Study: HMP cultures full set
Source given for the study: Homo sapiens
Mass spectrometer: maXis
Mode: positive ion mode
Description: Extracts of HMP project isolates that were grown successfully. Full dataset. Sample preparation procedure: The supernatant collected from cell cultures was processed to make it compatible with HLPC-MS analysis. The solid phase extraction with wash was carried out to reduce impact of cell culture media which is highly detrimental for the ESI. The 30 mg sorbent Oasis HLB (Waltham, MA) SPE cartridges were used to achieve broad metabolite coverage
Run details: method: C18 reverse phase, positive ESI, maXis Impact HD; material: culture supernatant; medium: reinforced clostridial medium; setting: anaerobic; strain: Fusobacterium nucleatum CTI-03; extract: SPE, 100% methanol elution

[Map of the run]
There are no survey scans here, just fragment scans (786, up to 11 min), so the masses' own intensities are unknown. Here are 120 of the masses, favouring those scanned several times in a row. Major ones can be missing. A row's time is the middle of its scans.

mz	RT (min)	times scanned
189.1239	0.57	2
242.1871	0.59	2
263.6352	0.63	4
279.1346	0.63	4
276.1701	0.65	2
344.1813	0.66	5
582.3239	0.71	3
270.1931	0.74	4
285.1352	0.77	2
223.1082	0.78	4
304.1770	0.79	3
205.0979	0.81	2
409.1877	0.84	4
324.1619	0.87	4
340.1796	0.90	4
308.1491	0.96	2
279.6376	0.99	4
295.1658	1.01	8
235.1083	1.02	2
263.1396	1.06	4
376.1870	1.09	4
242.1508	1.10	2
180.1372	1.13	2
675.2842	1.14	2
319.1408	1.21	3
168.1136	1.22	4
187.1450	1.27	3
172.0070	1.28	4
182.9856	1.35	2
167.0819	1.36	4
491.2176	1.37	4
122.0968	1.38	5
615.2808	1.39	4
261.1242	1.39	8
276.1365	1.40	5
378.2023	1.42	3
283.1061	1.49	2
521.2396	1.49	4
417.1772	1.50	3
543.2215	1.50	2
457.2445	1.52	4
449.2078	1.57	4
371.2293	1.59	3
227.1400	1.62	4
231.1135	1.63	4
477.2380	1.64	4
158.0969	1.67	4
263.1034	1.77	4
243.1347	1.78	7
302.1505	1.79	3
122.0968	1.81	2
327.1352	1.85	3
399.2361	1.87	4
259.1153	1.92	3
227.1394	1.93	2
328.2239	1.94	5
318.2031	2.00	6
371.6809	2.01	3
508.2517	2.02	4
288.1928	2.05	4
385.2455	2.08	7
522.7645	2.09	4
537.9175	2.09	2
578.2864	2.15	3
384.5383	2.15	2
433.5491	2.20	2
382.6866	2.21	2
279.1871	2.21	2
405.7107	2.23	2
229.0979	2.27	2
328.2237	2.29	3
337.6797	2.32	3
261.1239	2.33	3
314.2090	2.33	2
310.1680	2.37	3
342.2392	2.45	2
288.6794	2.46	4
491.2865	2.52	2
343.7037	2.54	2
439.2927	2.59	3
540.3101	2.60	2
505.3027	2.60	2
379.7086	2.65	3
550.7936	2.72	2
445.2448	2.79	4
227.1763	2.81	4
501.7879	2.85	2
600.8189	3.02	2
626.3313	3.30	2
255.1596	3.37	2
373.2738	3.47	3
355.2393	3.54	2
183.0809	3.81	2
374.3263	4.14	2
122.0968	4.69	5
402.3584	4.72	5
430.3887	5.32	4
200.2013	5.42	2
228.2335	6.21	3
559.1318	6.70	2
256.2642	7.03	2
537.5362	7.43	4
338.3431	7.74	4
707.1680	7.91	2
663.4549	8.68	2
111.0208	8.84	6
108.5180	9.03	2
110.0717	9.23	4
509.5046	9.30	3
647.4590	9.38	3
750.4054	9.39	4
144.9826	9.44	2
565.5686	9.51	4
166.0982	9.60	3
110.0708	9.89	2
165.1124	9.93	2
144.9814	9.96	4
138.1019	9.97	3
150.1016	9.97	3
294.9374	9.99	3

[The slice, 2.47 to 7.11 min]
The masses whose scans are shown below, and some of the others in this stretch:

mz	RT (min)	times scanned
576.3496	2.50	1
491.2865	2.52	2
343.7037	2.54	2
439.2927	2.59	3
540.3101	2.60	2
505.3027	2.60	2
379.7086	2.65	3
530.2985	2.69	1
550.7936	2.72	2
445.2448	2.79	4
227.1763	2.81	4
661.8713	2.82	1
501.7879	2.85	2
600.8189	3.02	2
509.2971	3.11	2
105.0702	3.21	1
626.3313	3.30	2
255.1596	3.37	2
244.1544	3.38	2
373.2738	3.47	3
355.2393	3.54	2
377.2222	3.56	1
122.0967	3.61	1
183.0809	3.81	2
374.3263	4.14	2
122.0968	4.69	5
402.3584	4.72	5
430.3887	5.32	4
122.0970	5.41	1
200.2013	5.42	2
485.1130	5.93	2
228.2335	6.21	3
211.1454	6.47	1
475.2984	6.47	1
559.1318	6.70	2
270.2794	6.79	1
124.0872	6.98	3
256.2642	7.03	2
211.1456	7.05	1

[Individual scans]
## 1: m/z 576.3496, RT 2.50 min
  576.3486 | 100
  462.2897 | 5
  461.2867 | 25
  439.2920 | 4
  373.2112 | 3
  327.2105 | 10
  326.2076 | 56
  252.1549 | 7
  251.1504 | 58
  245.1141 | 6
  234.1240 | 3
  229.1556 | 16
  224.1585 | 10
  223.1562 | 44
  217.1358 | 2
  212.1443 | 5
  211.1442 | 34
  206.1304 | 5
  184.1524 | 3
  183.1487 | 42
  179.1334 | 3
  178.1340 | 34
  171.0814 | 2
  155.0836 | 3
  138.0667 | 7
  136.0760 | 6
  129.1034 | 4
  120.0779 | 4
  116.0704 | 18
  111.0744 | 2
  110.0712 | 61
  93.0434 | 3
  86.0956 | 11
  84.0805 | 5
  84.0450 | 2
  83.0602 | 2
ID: Likely formula C28H45N7O6 ([M+H]+, ion C28H46N7O6+). (p = 0.98).
Structure candidates for C28H45N7O6 [M+H]+, most likely first:
  CC(C)CC(NC(=O)C1CCCN1C(=O)C(CC(C)C)NC(=O)C(N)Cc1cnc[nH]1)C(=O)N1CCCC1C(=O)O: 13%
  CCC(C)C(NC(=O)C1CCCN1C(=O)C(NC(=O)C(N)Cc1cnc[nH]1)C(C)CC)C(=O)N1CCCC1C(=O)O (in silico): 4%
  CCC(C)C(NC(=O)C(N)Cc1cnc[nH]1)C(=O)N1CCCC1C(=O)NC(CC(C)C)C(=O)N1CCCC1C(=O)O (in silico): 3%
  none of these: 80%
Fragment ions:
  576.3486: precursor
  373.2112: C21H29N2O4+
  234.1240: C12H16N3O2+
  229.1556: C11H21N2O3+
  223.1562: C11H19N4O+
  212.1443: C15H18N+
  211.1442: C11H19N2O2+
  183.1487: C10H19N2O+
  178.1340: C10H16N3+
  171.0814: C12H11O+
  138.0667: C6H8N3O+
  136.0760: C8H10NO+
  116.0704: C5H10NO2+
  110.0712: C5H8N3+
  86.0956: C5H12N+
  84.0805: C5H10N+
  83.0602: C4H7N2+

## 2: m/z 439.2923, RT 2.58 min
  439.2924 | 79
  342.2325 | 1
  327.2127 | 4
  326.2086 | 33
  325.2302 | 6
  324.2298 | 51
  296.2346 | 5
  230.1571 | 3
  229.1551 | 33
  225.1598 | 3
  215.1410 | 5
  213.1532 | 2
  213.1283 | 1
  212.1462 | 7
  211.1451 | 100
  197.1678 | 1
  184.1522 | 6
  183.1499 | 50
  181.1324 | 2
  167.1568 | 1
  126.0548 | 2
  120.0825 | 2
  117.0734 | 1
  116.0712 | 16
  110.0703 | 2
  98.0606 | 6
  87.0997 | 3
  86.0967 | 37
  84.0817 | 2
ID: Likely formula C22H38N4O5 ([M+H]+, ion C22H39N4O5+). (p = 0.98). Class: Polypeptides.
Structure candidates for C22H38N4O5 [M+H]+, most likely first:
  CC(C)CC(N)C(=O)N1CCCC1C(=O)NC(CC(C)C)C(=O)N1CCCC1C(=O)O (in silico): 7%
  CCC(C)C(N)C(=O)N1CCCC1C(=O)NC(CC(C)C)C(=O)N1CCCC1C(=O)O (in silico): 4%
  CCC(C)C(NC(=O)C1CCCN1C(=O)C(N)CC(C)C)C(=O)N1CCCC1C(=O)O (in silico): 3%
  none of these: 86%
Fragment ions:
  439.2924: precursor
  229.1551: C11H21N2O3+
  211.1451: C11H19N2O2+
  183.1499: C10H19N2O+
  116.0712: C5H10NO2+
  98.0606: C5H8NO+
  86.0967: C5H12N+

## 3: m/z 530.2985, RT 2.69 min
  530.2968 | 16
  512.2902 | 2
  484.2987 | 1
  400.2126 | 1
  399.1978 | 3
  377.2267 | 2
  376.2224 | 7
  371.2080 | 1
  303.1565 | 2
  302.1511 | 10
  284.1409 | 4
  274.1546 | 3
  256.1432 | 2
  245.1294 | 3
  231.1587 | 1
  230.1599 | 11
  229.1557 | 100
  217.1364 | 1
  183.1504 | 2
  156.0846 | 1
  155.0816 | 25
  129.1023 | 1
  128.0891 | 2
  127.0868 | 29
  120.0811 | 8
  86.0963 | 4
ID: Likely formula C27H39N5O6 ([M+H]+, ion C27H40N5O6+). (p = 0.98). Class: Polypeptides.
Structure candidates for C27H39N5O6 [M+H]+, most likely first:
  CCC(C)C(NC(=O)C1CCCN1C(=O)C(Cc1ccccc1)NC(=O)C1CCCN1C(=O)CN)C(=O)O: 49%
  CC(C)CC(NC(=O)C1CCCN1C(=O)C(Cc1ccccc1)NC(=O)C1CCCN1C(=O)CN)C(=O)O: 21%
  none of these: 30%
Fragment ions:
  530.2968: precursor
  376.2224: C20H30N3O4+ loss of C7H10N2O2
  229.1557: C11H21N2O3+
  155.0816: C7H11N2O2+
  127.0868: C6H11N2O+
  120.0811: C8H10N+

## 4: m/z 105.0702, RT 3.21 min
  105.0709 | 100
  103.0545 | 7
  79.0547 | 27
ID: Ion formula C8H9+; adduct and structure open. (p = 0.99).
Fragment ions:
  105.0709: precursor
  79.0547: C6H7+ loss of C2H2

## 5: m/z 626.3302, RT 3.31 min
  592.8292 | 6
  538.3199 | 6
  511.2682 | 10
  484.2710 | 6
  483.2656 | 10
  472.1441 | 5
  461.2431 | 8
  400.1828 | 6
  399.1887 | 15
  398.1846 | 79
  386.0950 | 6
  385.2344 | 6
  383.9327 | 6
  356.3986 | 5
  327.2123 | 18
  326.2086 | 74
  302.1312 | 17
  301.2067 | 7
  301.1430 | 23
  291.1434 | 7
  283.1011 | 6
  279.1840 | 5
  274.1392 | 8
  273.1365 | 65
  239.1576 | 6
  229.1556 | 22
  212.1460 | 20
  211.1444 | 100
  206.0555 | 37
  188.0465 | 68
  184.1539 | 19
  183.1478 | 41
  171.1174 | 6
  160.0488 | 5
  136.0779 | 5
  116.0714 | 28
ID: Likely formula C31H43N7O7 ([M+H]+, ion C31H44N7O7+). (p = 0.93).
Fragment ions:
  400.1828: C16H26N5O7+
  398.1846: C20H24N5O4+
  386.0950: C18H16N3O7+
  283.1011: C6H15N6O7+
  279.1840: C19H23N2+
  273.1365: C19H17N2+
  229.1556: C11H21N2O3+
  211.1444: C11H19N2O2+
  206.0555: C9H8N3O3+
  171.1174: C13H15+
  116.0714: C5H10NO2+

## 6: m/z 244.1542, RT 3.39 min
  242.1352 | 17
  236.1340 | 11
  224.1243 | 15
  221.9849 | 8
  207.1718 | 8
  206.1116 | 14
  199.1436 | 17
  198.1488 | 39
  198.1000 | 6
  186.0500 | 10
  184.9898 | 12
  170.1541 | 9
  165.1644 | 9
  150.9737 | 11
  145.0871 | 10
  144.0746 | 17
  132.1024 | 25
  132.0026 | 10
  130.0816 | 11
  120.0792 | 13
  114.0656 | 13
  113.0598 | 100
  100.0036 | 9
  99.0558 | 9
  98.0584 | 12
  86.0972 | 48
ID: Ion formula C12H22NO4+; adduct and structure open. (p = 0.99).
Fragment ions:
  198.1488: C11H20NO2+ loss of CH2O2
  170.1541: C10H20NO+ loss of C2H2O3
  132.1024: C6H14NO2+ loss of C6H8O2
  113.0598: C6H9O2+ loss of C6H13NO2
  100.0036: C3H2NO3+ loss of C9H20O
  86.0972: C5H12N+ loss of C7H10O4

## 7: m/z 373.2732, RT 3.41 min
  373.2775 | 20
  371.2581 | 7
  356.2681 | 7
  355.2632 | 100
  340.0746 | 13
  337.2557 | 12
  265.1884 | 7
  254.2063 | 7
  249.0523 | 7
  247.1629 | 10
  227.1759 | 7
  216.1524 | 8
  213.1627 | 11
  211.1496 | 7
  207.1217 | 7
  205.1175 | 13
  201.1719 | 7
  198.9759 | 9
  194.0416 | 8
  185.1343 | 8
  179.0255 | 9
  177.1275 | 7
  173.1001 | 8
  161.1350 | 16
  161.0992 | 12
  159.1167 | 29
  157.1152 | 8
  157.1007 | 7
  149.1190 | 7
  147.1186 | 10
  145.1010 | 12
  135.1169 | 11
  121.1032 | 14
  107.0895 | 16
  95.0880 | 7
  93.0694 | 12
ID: Ion formula C24H37O3+; adduct and structure open. (p = 1.00).
Fragment ions:
  373.2775: precursor
  355.2632: C24H35O2+ loss of H2O
  213.1627: C16H21+ loss of C8H16O3
  177.1275: C12H17O+ loss of C12H20O2
  159.1167: C12H15+
  157.1007: C12H13+
  145.1010: C11H13+
  135.1169: C10H15+
  93.0694: C7H9+

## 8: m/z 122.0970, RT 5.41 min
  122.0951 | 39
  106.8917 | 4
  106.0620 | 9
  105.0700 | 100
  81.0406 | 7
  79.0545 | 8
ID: Ion formula C8H12N+; adduct and structure open. (p = 1.00).
Fragment ions:
  122.0951: precursor
  105.0700: C8H9+ loss of NH3
  79.0545: C6H7+ loss of C2H5N

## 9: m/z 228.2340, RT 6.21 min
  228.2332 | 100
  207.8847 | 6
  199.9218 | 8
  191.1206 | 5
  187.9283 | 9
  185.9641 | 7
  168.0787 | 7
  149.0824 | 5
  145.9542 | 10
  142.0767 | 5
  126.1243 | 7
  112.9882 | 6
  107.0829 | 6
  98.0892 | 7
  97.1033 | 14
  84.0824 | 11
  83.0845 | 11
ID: Tentative composition C14H30NO+. This scan alone may not settle the call.

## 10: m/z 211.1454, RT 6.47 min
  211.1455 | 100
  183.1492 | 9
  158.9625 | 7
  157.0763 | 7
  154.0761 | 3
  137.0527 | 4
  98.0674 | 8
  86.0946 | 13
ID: Ion formula C11H19N2O2+; adduct and structure open. This scan alone may not settle the call.

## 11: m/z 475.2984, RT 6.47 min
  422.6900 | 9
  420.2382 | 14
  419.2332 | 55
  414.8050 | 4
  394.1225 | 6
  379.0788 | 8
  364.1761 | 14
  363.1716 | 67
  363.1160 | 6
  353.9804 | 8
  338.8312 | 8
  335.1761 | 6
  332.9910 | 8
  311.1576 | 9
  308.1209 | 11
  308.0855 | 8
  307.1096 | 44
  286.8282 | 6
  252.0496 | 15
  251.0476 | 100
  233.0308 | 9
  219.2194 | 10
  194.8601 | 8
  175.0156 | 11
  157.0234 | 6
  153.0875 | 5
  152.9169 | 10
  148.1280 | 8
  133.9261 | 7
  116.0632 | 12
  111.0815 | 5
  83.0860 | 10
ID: Tentative composition C28H44O4P+. (p = 0.87). Class: Organic phosphoric acids and derivatives.
Structure candidates for C28H43O4P [M+H]+, most likely first:
  CC(C)(C)CC(C)(C)c1ccc(OP(=O)(O)Oc2ccc(C(C)(C)CC(C)(C)C)cc2)cc1: 14%
  bis(2,4-ditert-butylphenyl) hydrogen phosphate, CC(C)(C)c1ccc(OP(=O)(O)Oc2ccc(C(C)(C)C)cc2C(C)(C)C)c(C(C)(C)C)c1: 6%
  bis(4-tert-butylphenyl) 2-ethylhexyl phosphate, CCCCC(CC)COP(=O)(Oc1ccc(C(C)(C)C)cc1)Oc1ccc(C(C)(C)C)cc1: 4%
  bis(4-octylphenyl) hydrogen phosphate, CCCCCCCCc1ccc(OP(=O)(O)Oc2ccc(CCCCCCCC)cc2)cc1: 4%
  none of these: 72%
Fragment ions:
  419.2332: C24H36O4P+ loss of C4H8
  363.1716: C20H28O4P+ loss of C8H16
  335.1761: C19H28O3P+ loss of C9H16O
  307.1096: C16H20O4P+ loss of C12H24
  175.0156: C6H8O4P+
  111.0815: C7H11O+
  83.0860: C6H11+

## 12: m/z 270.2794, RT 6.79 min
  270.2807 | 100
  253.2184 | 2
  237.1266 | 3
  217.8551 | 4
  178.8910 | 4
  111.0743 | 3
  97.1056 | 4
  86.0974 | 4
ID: Tentative composition C17H36NO+.

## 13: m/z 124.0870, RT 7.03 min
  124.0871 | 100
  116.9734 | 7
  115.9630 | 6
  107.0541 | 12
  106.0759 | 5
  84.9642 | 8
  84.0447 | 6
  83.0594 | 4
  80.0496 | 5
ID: Ion formula C6H10N3+; adduct and structure open. This scan alone may not settle the call.

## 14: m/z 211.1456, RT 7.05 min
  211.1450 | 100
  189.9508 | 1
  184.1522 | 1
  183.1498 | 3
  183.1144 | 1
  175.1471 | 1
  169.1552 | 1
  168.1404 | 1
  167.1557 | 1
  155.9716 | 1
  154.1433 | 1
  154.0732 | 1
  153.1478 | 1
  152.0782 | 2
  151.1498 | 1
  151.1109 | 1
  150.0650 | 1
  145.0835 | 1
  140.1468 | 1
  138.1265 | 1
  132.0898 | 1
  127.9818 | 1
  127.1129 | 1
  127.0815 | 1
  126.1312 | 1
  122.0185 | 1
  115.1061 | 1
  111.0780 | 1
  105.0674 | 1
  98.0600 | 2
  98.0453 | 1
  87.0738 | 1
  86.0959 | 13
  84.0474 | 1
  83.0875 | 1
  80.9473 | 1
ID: Tentative composition C11H19N2O2+. (p = 0.69). Class: Carboxylic acids and derivatives.
Fragment ions:
  211.1450: precursor
  183.1498: C10H19N2O+ loss of CO
  151.1109: C10H15O+ loss of CH4N2O
  138.1265: C9H16N+ loss of C2H3NO2
  127.1129: C8H15O+ loss of C3H4N2O
  98.0600: C5H8NO+ loss of C6H11NO
  86.0959: C5H12N+ loss of C6H7NO2

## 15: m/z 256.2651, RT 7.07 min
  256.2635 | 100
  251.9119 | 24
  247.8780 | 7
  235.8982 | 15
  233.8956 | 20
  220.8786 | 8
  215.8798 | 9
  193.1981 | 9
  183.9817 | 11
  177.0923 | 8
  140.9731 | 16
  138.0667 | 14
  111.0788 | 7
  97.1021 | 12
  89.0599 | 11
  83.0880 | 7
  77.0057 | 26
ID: Tentative composition C16H34NO+. This scan alone may not settle the call. Much of the strong signal is not assigned to this ion.

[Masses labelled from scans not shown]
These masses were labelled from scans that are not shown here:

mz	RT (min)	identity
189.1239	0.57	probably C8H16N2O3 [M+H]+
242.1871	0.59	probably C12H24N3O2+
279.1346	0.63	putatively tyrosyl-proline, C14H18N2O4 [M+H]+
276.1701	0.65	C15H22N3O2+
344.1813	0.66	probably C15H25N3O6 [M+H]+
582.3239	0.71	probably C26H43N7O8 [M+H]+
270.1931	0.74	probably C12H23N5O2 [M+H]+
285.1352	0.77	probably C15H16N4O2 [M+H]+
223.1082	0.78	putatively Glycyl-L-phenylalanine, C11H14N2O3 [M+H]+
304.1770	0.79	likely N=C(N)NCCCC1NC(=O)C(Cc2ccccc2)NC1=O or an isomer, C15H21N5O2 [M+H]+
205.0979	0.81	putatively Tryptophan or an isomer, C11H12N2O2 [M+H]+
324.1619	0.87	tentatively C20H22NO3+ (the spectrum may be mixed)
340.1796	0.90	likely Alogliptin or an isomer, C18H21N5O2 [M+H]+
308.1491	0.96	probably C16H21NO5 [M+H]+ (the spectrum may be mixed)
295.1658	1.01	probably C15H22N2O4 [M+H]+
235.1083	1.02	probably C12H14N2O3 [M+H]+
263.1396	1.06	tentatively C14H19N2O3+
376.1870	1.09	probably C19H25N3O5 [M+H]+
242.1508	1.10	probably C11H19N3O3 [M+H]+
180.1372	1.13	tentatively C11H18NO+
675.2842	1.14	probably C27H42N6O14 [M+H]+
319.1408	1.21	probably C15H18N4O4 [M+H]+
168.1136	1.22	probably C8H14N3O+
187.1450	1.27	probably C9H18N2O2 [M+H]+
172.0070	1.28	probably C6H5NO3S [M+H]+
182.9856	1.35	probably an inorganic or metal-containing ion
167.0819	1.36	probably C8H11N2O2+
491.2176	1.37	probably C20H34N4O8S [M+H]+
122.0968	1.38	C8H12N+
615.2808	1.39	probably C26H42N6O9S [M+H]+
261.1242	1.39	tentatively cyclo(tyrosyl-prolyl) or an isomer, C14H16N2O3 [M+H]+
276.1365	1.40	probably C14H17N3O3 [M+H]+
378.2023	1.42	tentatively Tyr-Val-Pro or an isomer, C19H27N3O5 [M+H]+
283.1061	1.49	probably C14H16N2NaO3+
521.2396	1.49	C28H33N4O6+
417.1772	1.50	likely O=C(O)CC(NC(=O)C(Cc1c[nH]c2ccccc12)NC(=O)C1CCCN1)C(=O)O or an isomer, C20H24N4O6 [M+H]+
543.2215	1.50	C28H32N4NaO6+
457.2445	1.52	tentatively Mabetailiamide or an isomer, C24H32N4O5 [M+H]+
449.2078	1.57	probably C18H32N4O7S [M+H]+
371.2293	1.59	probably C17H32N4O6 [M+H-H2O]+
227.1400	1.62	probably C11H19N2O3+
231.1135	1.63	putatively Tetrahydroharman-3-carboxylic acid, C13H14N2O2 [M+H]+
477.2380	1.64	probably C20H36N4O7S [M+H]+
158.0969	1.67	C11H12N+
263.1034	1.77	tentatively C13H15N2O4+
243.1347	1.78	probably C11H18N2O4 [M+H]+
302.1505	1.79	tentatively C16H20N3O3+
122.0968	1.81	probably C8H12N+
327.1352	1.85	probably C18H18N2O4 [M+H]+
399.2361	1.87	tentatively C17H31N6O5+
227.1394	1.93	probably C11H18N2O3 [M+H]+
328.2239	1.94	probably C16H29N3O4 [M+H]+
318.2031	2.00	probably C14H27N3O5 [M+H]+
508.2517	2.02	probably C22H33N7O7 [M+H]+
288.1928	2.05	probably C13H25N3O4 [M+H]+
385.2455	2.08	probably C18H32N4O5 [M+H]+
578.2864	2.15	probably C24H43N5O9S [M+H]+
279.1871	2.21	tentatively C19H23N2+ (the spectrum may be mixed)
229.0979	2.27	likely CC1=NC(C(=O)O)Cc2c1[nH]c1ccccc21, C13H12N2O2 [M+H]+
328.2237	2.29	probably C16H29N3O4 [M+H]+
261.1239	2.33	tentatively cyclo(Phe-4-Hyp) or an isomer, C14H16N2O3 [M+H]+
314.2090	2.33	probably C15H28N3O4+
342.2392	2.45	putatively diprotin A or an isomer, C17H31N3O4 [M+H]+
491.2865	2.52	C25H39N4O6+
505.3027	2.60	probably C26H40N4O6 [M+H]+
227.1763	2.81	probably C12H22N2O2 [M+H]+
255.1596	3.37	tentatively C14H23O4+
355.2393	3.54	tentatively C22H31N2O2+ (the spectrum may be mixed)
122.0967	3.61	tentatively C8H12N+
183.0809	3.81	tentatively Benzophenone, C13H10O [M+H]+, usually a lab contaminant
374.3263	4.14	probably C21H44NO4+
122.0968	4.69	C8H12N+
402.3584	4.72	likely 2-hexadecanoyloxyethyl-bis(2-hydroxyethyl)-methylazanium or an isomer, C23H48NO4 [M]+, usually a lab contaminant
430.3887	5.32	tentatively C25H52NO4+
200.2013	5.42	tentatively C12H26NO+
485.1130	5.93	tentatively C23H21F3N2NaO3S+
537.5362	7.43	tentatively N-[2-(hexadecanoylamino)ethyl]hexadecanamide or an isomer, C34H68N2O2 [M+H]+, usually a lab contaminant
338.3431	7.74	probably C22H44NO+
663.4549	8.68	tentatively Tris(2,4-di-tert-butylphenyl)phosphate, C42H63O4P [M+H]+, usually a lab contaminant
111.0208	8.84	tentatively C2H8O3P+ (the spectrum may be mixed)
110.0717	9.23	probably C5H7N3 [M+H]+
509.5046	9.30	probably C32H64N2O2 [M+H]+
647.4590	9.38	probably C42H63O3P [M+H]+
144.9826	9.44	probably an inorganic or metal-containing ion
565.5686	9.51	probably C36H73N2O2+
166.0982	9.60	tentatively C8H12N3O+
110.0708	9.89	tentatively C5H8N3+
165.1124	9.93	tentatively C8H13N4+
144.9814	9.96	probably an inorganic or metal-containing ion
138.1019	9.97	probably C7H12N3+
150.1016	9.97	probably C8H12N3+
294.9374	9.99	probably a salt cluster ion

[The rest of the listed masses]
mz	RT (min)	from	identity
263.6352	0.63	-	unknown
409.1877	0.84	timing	probably [2M+H]+ of the molecule that gives 205.0979 (putatively Tryptophan or an isomer)
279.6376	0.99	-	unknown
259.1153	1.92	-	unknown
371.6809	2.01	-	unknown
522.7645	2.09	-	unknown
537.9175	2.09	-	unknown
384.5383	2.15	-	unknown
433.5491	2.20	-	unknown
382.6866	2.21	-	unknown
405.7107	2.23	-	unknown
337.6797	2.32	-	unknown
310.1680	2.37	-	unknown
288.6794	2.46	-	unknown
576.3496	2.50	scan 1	probably C28H45N7O6 [M+H]+
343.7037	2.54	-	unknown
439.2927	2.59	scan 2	probably C22H38N4O5 [M+H]+
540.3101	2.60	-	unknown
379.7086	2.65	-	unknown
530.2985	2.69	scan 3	probably C27H39N5O6 [M+H]+
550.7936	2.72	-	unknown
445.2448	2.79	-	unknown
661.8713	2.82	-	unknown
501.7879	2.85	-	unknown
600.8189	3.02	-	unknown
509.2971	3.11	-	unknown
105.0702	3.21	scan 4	C8H9+
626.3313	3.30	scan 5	probably C31H43N7O7 [M+H]+
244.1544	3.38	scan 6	C12H22NO4+
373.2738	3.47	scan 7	C24H37O3+
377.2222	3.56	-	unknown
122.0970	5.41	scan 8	C8H12N+
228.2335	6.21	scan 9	tentatively C14H30NO+
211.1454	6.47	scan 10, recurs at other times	probably C11H19N2O2+ (perhaps background, or a peak's tail)
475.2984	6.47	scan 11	tentatively C28H44O4P+
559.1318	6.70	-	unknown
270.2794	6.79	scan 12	tentatively C17H36NO+
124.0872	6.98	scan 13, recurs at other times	probably C6H10N3+ (perhaps background, or a peak's tail)
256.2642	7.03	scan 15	tentatively C16H34NO+ (the spectrum may be mixed)
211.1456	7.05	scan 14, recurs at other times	tentatively C11H19N2O2+ (perhaps background, or a peak's tail)
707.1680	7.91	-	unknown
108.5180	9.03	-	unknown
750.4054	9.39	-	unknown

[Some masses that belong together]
- At 0.81 min, 2 masses probably come from one molecule, putatively Tryptophan or an isomer (C11H12N2O2): 205.0979 [M+H]+ and 409.1877 [2M+H]+.